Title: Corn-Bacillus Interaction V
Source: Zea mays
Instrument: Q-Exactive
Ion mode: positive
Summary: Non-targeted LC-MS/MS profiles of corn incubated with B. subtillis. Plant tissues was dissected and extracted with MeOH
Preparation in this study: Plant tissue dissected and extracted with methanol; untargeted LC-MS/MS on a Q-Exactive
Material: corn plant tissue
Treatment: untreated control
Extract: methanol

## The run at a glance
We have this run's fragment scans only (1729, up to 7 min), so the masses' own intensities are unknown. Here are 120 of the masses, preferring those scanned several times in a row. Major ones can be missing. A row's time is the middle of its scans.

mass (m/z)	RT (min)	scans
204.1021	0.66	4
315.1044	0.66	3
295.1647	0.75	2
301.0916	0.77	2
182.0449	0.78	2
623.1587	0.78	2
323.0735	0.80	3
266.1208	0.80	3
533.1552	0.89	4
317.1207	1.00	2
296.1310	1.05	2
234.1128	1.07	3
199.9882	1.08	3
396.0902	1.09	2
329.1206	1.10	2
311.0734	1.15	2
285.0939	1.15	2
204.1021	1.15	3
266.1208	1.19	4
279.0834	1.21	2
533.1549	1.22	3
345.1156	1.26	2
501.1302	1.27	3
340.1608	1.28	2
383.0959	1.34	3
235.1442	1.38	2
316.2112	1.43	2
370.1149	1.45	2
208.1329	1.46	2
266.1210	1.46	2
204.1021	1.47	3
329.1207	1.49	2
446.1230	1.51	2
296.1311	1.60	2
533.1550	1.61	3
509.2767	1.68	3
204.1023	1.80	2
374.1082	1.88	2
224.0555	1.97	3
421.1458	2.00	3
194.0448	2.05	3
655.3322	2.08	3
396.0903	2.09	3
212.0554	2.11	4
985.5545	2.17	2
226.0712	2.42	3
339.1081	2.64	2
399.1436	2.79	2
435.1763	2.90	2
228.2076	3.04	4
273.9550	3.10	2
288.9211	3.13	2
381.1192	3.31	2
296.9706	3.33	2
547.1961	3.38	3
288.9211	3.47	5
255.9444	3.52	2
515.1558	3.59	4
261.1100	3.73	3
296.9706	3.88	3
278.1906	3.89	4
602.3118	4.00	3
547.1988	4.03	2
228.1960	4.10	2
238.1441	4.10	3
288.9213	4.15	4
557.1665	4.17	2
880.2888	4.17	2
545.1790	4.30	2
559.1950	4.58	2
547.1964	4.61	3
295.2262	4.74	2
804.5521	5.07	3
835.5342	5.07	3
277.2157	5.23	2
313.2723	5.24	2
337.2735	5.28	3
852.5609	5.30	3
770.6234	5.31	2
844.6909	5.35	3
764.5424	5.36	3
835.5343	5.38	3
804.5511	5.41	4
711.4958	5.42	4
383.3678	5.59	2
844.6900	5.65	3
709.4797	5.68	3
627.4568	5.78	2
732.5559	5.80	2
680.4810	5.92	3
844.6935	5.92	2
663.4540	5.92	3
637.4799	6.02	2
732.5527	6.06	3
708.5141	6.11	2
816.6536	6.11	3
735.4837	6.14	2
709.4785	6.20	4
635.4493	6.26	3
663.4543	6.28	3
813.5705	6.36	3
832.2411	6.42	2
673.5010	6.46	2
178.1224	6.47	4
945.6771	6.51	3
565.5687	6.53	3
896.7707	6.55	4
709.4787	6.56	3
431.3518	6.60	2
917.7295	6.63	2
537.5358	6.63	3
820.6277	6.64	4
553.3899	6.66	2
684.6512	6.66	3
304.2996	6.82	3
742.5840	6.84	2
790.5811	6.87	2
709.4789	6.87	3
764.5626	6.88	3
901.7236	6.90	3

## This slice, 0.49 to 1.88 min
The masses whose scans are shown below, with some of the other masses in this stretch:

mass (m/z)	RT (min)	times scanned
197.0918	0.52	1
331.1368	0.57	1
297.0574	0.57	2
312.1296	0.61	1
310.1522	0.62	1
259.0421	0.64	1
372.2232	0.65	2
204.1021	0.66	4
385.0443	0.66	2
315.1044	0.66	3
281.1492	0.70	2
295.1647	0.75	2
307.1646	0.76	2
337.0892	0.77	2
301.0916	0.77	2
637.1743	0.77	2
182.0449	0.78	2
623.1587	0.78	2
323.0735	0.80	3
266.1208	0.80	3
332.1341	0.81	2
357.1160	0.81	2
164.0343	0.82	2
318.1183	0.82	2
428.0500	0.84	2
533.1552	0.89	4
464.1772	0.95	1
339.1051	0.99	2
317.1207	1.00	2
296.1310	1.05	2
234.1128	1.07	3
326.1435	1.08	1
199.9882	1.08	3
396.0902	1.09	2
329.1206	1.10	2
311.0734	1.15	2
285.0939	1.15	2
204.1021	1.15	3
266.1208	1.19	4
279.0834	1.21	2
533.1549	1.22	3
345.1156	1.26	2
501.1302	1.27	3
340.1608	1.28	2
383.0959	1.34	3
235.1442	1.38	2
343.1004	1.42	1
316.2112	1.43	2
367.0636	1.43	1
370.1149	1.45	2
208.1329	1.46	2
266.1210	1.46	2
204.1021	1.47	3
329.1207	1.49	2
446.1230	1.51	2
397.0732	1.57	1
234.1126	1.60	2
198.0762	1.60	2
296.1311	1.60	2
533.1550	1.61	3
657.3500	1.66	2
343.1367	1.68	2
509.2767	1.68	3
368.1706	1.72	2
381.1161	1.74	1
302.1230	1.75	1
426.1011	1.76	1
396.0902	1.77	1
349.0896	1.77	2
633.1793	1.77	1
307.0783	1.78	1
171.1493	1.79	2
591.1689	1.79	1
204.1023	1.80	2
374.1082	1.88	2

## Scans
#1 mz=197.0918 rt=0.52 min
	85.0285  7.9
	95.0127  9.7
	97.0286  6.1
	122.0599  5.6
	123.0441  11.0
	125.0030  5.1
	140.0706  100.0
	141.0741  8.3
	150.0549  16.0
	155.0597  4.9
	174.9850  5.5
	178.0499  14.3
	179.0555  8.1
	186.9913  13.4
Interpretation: Ion formula C9H13N2O3+; adduct and structure open. A better scan would help confirm this. Confidence 0.97.
Peak formulas, by exact mass: 85.0285 = C4H5O2+ (C5H8N2O lost); 95.0127 = C5H3O2+ (C4H10N2O lost); 97.0286 = C5H5O2+ (C4H8N2O lost); 122.0599 = C7H8NO+ (C2H5NO2 lost); 123.0441 = C7H7O2+ (C2H6N2O lost); 140.0706 = C7H10NO2+ (C2H3NO lost); 150.0549 = C8H8NO2+ (CH5NO lost)

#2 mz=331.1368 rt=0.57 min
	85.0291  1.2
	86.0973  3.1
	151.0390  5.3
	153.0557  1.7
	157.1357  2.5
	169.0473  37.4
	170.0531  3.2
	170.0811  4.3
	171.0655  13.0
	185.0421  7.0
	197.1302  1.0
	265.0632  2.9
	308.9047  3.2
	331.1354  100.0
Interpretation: Best ion formula, uncertain: C13H24NaO8+. Confidence 0.51.
Peak formulas, by exact mass: 151.0390 = C8H7O3+; 153.0557 = C8H9O3+; 169.0473 = C6H10NaO4+ (C7H14O4 lost); 171.0655 = C8H11O4+; 185.0421 = C6H10NaO5+ (C7H14O3 lost); 331.1354 = C13H24NaO8+ precursor

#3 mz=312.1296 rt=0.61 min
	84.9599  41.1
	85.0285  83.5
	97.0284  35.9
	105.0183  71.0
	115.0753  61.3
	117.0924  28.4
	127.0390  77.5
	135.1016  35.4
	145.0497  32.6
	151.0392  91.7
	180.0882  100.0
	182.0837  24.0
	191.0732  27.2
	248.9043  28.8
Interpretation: C11H22NO9+; most likely C11H18O9 as [M+NH4]+. No structure assigned. Confidence 0.96.
Peak formulas, by exact mass: 85.0285 = C4H5O2+; 97.0284 = C5H5O2+; 105.0183 = C3H5O4+; 115.0753 = C6H11O2+ (C5H11NO7 lost); 127.0390 = C6H7O3+; 135.1016 = C6H15O3+ (C5H7NO6 lost); 145.0497 = C6H9O4+ (C5H13NO5 lost); 151.0392 = C8H7O3+
Ranked candidates for C11H18O9 [M+NH4]+: CCOC1OC(COC(=O)CC(=O)O)C(O)C(O)C1O (in silico) 19%; not listed 81%

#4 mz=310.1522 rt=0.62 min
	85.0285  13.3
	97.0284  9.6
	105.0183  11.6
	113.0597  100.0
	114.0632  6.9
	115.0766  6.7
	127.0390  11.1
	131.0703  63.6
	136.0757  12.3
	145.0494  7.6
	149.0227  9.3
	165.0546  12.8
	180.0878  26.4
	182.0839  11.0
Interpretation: By mass alone: 136.0757 C8H10NO+, 131.0703 C6H11O3+, 113.0597 C6H9O2+, 105.0183 C3H5O4+, 97.0284 C5H5O2+, 85.0285 C4H5O2+.

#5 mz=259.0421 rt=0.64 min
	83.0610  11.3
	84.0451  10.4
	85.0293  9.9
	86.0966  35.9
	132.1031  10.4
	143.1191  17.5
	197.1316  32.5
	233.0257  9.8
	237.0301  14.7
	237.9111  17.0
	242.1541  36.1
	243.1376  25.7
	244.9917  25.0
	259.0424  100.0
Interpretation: Not annotated.

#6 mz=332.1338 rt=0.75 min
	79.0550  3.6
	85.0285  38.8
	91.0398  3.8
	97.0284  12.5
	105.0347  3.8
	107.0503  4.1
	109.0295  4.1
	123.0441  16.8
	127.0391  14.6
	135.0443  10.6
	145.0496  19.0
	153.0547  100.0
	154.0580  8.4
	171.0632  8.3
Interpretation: C14H22NO8+; most likely C14H18O8 as [M+NH4]+. No structure assigned. Confidence 0.94.
Peak formulas, by exact mass: 85.0285 = C4H5O2+; 97.0284 = C5H5O2+; 123.0441 = C7H7O2+; 127.0391 = C6H7O3+; 135.0443 = C8H7O2+ (C6H15NO6 lost); 145.0496 = C6H9O4+ (C8H13NO4 lost); 153.0547 = C8H9O3+ (C6H13NO5 lost)

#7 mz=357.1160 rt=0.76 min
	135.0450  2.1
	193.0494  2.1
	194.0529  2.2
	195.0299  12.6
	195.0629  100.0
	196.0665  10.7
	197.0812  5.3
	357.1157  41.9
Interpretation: C14H22NaO9+; most likely C14H22O9 as [M+Na]+. No structure assigned. Confidence 0.94.
Peak formulas, by exact mass: 195.0299 = C9H7O5+; 195.0629 = C8H12NaO4+ (C6H10O5 lost); 197.0812 = C10H13O4+ (C4H9NaO5 lost); 357.1157 = C14H22NaO9+ precursor

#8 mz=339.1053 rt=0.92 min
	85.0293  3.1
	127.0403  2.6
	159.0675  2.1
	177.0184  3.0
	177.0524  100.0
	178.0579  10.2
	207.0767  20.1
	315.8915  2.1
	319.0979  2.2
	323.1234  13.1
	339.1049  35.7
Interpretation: Ion formula C14H20NaO8+; adduct and structure open. This ion alone may not settle the call. Confidence 0.95.
Peak formulas, by exact mass: 177.0524 = C8H10NaO3+ (C6H10O5 lost); 339.1049 = C14H20NaO8+ precursor

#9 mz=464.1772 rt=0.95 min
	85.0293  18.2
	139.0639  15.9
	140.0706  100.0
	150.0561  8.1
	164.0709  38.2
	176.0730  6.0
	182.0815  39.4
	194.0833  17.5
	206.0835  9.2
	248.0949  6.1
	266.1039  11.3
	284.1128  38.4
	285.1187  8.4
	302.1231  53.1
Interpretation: C19H30NO12+; most likely C19H29NO12 as [M+H]+. No structure assigned. Confidence 0.99.
Peak formulas, by exact mass: 85.0293 = C4H5O2+; 140.0706 = C7H10NO2+; 164.0709 = C9H10NO2+; 182.0815 = C9H12NO3+; 284.1128 = C13H18NO6+ (C6H12O6 lost); 302.1231 = C13H20NO7+ (C6H10O5 lost)

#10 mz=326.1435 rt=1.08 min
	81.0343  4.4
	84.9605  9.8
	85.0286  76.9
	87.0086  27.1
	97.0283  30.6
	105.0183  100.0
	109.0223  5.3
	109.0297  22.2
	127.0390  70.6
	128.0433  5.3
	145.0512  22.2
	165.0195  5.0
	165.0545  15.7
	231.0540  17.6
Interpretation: C12H24NO9+; most likely C12H20O9 as [M+NH4]+. No structure assigned. Confidence 0.98. Likely class: Organooxygen compounds.
Peak formulas, by exact mass: 81.0343 = C5H5O+; 85.0286 = C4H5O2+; 87.0086 = C3H3O3+; 97.0283 = C5H5O2+; 105.0183 = C3H5O4+; 127.0390 = C6H7O3+; 165.0545 = C9H9O3+
Ranked candidates for C12H20O9 [M+NH4]+: CC(C)OC1OC(COC(=O)CC(=O)O)C(O)C(O)C1O (in silico) 15%; CCCOC1OC(COC(=O)CC(=O)O)C(O)C(O)C1O (in silico) 7%; not listed 78%

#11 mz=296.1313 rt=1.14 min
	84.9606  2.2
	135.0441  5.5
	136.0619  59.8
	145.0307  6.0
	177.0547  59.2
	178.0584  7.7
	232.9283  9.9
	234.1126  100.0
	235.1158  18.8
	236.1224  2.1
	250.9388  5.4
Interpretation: C15H22NO3S+; most likely C15H22NO3S as [M]+. No structure assigned. Confidence 0.94.
Peak formulas, by exact mass: 135.0441 = C8H7O2+ (C7H15NOS lost); 177.0547 = C10H9O3+ (C5H13NS lost); 234.1126 = C13H16NO3+ (C2H6S lost)
Ranked candidates for C15H22NO3S [M]+: COc1cc(C=CC(=O)NCCC[S+](C)C)ccc1O (in silico) 23%; not listed 77%

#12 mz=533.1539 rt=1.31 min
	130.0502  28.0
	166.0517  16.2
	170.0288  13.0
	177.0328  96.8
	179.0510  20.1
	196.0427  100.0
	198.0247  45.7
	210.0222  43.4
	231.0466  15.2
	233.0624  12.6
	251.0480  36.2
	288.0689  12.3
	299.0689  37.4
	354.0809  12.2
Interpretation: C20H29N4O11S+; most likely C20H28N4O11S as [M+H]+. No structure assigned. Confidence 0.81.
Peak formulas, by exact mass: 130.0502 = C5H8NO3+; 170.0288 = C3H8NO7+; 179.0510 = C8H9N3S+•; 196.0427 = C9H10NO2S+; 198.0247 = C4H8NO8+; 210.0222 = C9H8NO3S+; 231.0466 = C4H11N2O9+; 288.0689 = C15H14NO3S+; 299.0689 = C12H15N2O5S+

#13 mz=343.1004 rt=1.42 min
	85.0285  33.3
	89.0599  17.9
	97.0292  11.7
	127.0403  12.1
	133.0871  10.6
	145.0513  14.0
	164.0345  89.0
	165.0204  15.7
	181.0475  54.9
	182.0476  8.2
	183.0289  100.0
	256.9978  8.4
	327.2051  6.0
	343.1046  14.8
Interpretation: Best ion formula, uncertain: C13H20NaO9+. Confidence 0.51.
Peak formulas, by exact mass: 85.0285 = C4H5O2+; 89.0599 = C4H9O2+; 97.0292 = C5H5O2+; 181.0475 = C7H10NaO4+ (C6H10O5 lost); 183.0289 = C8H7O5+

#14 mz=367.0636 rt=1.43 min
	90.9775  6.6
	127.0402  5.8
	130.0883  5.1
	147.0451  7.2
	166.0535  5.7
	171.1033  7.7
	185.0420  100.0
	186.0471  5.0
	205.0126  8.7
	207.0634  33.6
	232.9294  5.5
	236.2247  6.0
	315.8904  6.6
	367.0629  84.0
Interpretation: C14H16NaO10+; most likely C14H16O10 as [M+Na]+. No structure assigned. Confidence 0.96.
Peak formulas, by exact mass: 147.0451 = C9H7O2+; 185.0420 = C6H10NaO5+ (C8H6O5 lost); 207.0634 = C9H12NaO4+ (C5H4O6 lost); 367.0629 = C14H16NaO10+ precursor
Ranked candidates for C14H16O10 [M+Na]+: O=C(O)c1cc(OC2OC(CO)C(O)C(O)C2O)cc(C(=O)O)c1 24%; not listed 76%

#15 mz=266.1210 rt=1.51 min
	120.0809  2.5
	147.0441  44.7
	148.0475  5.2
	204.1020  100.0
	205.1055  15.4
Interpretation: C14H20NO2S+; most likely C14H20NO2S as [M]+. No structure assigned. Confidence 0.87.
Peak formulas, by exact mass: 147.0441 = C9H7O2+ (C5H13NS lost); 204.1020 = C12H14NO2+ (C2H6S lost)
Ranked candidates for C14H20NO2S [M]+: C[S+](C)CCCNC(=O)C=Cc1ccc(O)cc1 (in silico) 24%; not listed 76%

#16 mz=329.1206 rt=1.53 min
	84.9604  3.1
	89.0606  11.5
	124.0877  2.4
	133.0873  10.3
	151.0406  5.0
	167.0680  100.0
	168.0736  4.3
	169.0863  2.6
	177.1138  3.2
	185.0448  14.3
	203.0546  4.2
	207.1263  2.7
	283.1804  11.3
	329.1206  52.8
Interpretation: C13H22NaO8+; most likely C13H22O8 as [M+Na]+. No structure assigned. Confidence 0.95.
Peak formulas, by exact mass: 89.0606 = C4H9O2+; 167.0680 = C7H12NaO3+ (C6H10O5 lost); 185.0448 = C8H9O5+; 203.0546 = C8H11O6+ (C5H11NaO2 lost); 329.1206 = C13H22NaO8+ precursor

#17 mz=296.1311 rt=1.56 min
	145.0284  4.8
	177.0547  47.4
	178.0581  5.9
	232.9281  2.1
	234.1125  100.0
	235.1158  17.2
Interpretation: C15H22NO3S+; most likely C15H22NO3S as [M]+. No structure assigned. Confidence 0.97.
Peak formulas, by exact mass: 145.0284 = C9H5O2+; 177.0547 = C10H9O3+ (C5H13NS lost); 234.1125 = C13H16NO3+ (C2H6S lost)
Ranked candidates for C15H22NO3S [M]+: COc1cc(C=CC(=O)NCCC[S+](C)C)ccc1O (in silico) 23%; not listed 77%

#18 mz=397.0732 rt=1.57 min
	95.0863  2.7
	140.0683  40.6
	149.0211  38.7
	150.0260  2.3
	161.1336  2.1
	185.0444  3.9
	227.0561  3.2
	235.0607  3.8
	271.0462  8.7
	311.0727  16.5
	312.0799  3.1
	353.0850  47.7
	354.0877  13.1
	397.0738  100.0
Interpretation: C15H18NaO11+; most likely C15H18O11 as [M+Na]+. No structure assigned. Confidence 0.97.
Peak formulas, by exact mass: 95.0863 = C7H11+; 149.0211 = C6H6NaO3+; 185.0444 = C8H9O5+; 227.0561 = C10H11O6+ (C5H7NaO5 lost); 235.0607 = C12H11O5+ (C3H7NaO6 lost); 353.0850 = C14H18NaO9+ (CO2 lost); 397.0738 = C15H18NaO11+ precursor
Ranked candidates for C15H18O11 [M+Na]+: Cc1occc(=O)c1OC1OC(COC(=O)CC(=O)O)C(O)C(O)C1O (in silico) 17%; Cc1cc(OC2OC(COC(=O)CC(=O)O)C(O)C(O)C2O)cc(=O)o1 (in silico) 3%; not listed 80%

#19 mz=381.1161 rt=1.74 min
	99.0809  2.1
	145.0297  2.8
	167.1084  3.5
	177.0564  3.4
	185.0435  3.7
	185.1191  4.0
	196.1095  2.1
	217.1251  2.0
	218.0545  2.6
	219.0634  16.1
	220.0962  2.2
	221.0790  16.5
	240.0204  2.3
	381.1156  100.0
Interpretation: C16H22NaO9+; most likely C16H22O9 as [M+Na]+. No structure assigned. Confidence 0.96.
Peak formulas, by exact mass: 99.0809 = C6H11O+; 196.1095 = C11H16O3+•; 218.0545 = C10H11NaO4+•; 219.0634 = C10H12NaO4+ (C6H10O5 lost); 221.0790 = C10H14NaO4+ (C6H8O5 lost); 381.1156 = C16H22NaO9+ precursor

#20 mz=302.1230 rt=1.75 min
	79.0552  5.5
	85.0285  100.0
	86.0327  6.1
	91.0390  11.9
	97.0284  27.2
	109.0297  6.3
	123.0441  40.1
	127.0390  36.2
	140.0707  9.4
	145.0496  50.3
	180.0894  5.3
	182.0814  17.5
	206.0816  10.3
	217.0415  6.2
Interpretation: [M+NH4]+ of C13H16O7; a weak lead is Benzoyl-beta-D-glucoside, O=C(OC1OC(CO)C(O)C(O)C1O)c1ccccc1 or something close to it. Confidence 0.68.
Peak formulas, by exact mass: 79.0552 = C6H7+; 85.0285 = C4H5O2+; 91.0390 = C3H7O3+; 97.0284 = C5H5O2+; 123.0441 = C7H7O2+ (C6H13NO5 lost); 127.0390 = C6H7O3+ (C7H13NO4 lost); 145.0496 = C6H9O4+ (C7H11NO3 lost); 182.0814 = C9H12NO3+ (C4H8O4 lost); 206.0816 = C11H12NO3+

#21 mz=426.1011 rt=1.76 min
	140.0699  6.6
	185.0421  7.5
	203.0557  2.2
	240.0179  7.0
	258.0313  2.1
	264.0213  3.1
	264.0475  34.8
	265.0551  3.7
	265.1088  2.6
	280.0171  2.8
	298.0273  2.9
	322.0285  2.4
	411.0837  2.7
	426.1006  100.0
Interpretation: C16H21NNaO11+; most likely C16H21NO11 as [M+Na]+. No structure assigned. Confidence 0.72.
Peak formulas, by exact mass: 140.0699 = C7H10NO2+; 185.0421 = C6H10NaO5+; 203.0557 = C8H11O6+; 264.0475 = C10H11NNaO6+ (C6H10O5 lost); 265.0551 = C9H13O9+ (C7H8NNaO2 lost); 426.1006 = C16H21NNaO11+ precursor

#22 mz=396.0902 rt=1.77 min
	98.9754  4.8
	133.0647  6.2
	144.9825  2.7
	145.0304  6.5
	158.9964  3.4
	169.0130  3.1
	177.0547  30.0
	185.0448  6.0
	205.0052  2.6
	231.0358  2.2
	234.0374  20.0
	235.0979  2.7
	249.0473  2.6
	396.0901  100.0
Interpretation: [M+Na]+ of C15H19NO10; a weak lead is DIMBOA + O-Hex, COc1ccc2c(c1)OC(OC1OC(CO)C(O)C(O)C1O)C(=O)N2O or something close to it. A better scan would help confirm this. Confidence 0.63.
Peak formulas, by exact mass: 133.0647 = C9H9O+; 169.0130 = C7H5O5+; 177.0547 = C10H9O3+; 185.0448 = C8H9O5+; 234.0374 = C9H9NNaO5+ (C6H10O5 lost); 396.0901 = C15H19NNaO10+ precursor

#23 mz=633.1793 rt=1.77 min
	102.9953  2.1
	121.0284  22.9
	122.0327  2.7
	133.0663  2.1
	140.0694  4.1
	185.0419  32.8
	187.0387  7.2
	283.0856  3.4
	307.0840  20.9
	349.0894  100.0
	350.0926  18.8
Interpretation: C28H34NaO15+; most likely C28H34O15 as [M+Na]+. No structure assigned. Confidence 0.91.
Peak formulas, by exact mass: 121.0284 = C7H5O2+; 185.0419 = C6H10NaO5+; 187.0387 = C11H7O3+; 349.0894 = C15H18NaO8+

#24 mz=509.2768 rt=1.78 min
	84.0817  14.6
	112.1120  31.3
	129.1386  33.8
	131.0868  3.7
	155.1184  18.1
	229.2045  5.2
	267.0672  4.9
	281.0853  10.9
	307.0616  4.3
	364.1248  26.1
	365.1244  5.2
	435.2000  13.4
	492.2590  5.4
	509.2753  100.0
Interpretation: C28H37N4O5+; most likely C28H36N4O5 as [M+H]+. No structure assigned. A better scan would help confirm this. Confidence 0.92.
Peak formulas, by exact mass: 84.0817 = C5H10N+; 112.1120 = C7H14N+; 129.1386 = C7H17N2+; 155.1184 = C8H15N2O+; 365.1244 = C19H17N4O4+ (C9H20O lost); 509.2753 = C28H37N4O5+ precursor

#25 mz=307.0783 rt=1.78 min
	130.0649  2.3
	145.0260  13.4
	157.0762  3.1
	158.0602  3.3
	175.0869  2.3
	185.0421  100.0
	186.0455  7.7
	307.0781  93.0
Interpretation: Comes out with scan 20, and together they fit one molecule, C13H16O7, as [M+NH4]+ there and [M+Na]+ here. So this ion is probably C13H16NaO7+.
Peak formulas, by exact mass: 145.0260 = C7H6NaO2+ (C6H10O5 lost); 185.0421 = C6H10NaO5+ (C7H6O2 lost); 307.0781 = C13H16NaO7+ precursor
Ranked candidates for C13H16O7 [M+Na]+: Benzoyl-beta-D-glucoside, O=C(OC1OC(CO)C(O)C(O)C1O)c1ccccc1 28%; Helicin, O=Cc1ccccc1OC1OC(CO)C(O)C(O)C1O 21%; Helicid, O=Cc1ccc(OC2OC(CO)C(O)C(O)C2O)cc1 4%; not listed 47%

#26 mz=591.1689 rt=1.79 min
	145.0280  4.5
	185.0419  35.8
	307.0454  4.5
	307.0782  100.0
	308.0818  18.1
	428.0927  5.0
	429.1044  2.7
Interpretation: Appears at about the same time as scan 20, and the two masses fit one molecule, C13H16O7, as [M+NH4]+ there and [2M+Na]+ here. So this ion is probably C26H32NaO14+.
Peak formulas, by exact mass: 145.0280 = C9H5O2+; 185.0419 = C6H10NaO5+; 307.0454 = C14H11O8+; 307.0782 = C13H16NaO7+

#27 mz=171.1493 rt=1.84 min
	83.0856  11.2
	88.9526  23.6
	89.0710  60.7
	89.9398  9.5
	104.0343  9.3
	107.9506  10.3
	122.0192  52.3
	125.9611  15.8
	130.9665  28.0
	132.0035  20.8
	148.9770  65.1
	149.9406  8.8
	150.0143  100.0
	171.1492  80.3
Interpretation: Best ion formula, uncertain: C9H19N2O+. The call may need more than this one scan. Much of the strong signal is not assigned to this ion.

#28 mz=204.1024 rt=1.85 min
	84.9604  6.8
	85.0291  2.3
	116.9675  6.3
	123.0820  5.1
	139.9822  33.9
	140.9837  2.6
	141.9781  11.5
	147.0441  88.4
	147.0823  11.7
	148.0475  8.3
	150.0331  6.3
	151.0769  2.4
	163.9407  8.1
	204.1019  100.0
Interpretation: Best ion formula, uncertain: C12H14NO2+. Confidence 0.82.
Peak formulas, by exact mass: 147.0441 = C9H7O2+ (C3H7N lost); 204.1019 = C12H14NO2+ precursor

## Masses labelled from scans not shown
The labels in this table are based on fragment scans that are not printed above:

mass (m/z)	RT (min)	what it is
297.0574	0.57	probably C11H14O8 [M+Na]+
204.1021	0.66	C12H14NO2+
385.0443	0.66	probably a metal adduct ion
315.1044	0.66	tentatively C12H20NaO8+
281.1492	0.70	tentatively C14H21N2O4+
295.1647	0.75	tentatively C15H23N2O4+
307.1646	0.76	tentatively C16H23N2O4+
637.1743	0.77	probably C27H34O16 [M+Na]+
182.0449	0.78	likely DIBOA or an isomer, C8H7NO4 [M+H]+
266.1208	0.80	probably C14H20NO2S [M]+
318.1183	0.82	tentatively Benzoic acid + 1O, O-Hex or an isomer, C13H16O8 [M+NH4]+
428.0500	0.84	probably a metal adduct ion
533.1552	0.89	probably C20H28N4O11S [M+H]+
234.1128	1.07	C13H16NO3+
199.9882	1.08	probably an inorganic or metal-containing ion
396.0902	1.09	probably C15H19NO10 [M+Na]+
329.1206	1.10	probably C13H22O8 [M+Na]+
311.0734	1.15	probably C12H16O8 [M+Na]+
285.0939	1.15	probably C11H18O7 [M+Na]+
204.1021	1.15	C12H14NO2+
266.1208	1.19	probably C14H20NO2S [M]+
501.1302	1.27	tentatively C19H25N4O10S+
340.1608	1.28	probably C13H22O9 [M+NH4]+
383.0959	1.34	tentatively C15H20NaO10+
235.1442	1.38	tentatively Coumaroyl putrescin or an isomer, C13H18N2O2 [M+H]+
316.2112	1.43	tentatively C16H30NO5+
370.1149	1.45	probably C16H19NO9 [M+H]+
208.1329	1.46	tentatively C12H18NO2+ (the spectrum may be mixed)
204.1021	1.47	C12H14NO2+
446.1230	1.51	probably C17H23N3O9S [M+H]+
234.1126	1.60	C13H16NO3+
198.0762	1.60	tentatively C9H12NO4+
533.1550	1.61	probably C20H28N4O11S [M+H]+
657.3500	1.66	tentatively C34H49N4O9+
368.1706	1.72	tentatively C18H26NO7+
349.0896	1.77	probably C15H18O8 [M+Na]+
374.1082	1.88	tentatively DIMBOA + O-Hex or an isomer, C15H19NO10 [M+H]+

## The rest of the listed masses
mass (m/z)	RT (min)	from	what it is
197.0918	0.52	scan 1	probably C9H13N2O3+
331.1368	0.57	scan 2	tentatively C13H24NaO8+
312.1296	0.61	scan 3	probably C11H18O9 [M+NH4]+
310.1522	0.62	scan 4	not assigned
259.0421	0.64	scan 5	not assigned
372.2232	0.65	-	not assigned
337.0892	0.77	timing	probably [M+Na]+ of the molecule that gives 332.1341 (C14H18O8)
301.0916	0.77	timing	probably [M+H]+ of the molecule that gives 318.1183 (tentatively Benzoic acid + 1O, O-Hex or an isomer)
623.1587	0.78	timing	probably [2M+Na]+ of the molecule that gives 318.1183 (tentatively Benzoic acid + 1O, O-Hex or an isomer)
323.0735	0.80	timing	probably [M+Na]+ of the molecule that gives 318.1183 (tentatively Benzoic acid + 1O, O-Hex or an isomer)
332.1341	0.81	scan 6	probably C14H18O8 [M+NH4]+
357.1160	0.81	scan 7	probably C14H22O9 [M+Na]+
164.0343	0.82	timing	probably [M+H-H2O]+ of the molecule that gives 182.0449 (likely DIBOA or an isomer)
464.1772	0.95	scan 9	probably C19H29NO12 [M+H]+
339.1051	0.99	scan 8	probably C14H20NaO8+
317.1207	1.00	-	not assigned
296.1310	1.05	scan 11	probably C15H22NO3S [M]+
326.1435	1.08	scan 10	probably C12H20O9 [M+NH4]+
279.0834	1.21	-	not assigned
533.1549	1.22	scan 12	probably C20H28N4O11S [M+H]+
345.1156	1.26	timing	probably [M+Na]+ of the molecule that gives 340.1608 (C13H22O9)
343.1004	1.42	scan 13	tentatively C13H20NaO9+
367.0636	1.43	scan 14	probably C14H16O10 [M+Na]+
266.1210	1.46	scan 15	probably C14H20NO2S [M]+
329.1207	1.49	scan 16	probably C13H22O8 [M+Na]+
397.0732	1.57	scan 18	probably C15H18O11 [M+Na]+
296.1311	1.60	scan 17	probably C15H22NO3S [M]+
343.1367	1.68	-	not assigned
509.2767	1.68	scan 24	probably C28H36N4O5 [M+H]+
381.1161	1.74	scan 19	probably C16H22O9 [M+Na]+
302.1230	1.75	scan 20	tentatively Benzoyl-beta-D-glucoside or an isomer, C13H16O7 [M+NH4]+
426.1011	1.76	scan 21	probably C16H21NO11 [M+Na]+
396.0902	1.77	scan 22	tentatively DIMBOA + O-Hex or an isomer, C15H19NO10 [M+Na]+
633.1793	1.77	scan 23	probably C28H34O15 [M+Na]+
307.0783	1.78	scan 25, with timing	probably [M+Na]+ of the molecule that gives 302.1230 (tentatively Benzoyl-beta-D-glucoside or an isomer)
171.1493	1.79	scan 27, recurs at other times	tentatively C9H19N2O+ (the spectrum may be mixed) (perhaps background, or a peak's tail)
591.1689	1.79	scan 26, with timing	probably [2M+Na]+ of the molecule that gives 302.1230 (tentatively Benzoyl-beta-D-glucoside or an isomer)
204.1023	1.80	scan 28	tentatively C12H14NO2+

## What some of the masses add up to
- At 0.78 min, 2 masses probably come from one molecule, likely DIBOA or an isomer (C8H7NO4): 182.0449 [M+H]+ and 164.0343 [M+H-H2O]+.
- At 0.81 min, 2 masses probably come from one molecule, C14H18O8: 332.1341 [M+NH4]+ and 337.0892 [M+Na]+.
- At 0.82 min, 4 masses probably come from one molecule, tentatively Benzoic acid + 1O, O-Hex or an isomer (C13H16O8): 318.1183 [M+NH4]+, 301.0916 [M+H]+, 323.0735 [M+Na]+ and 623.1587 [2M+Na]+.
- At 1.28 min, 2 masses probably come from one molecule, C13H22O9: 340.1608 [M+NH4]+ and 345.1156 [M+Na]+.
- At 1.75 min, 3 masses probably come from one molecule, tentatively Benzoyl-beta-D-glucoside or an isomer (C13H16O7): 302.1230 [M+NH4]+, 307.0783 [M+Na]+ and 591.1689 [2M+Na]+.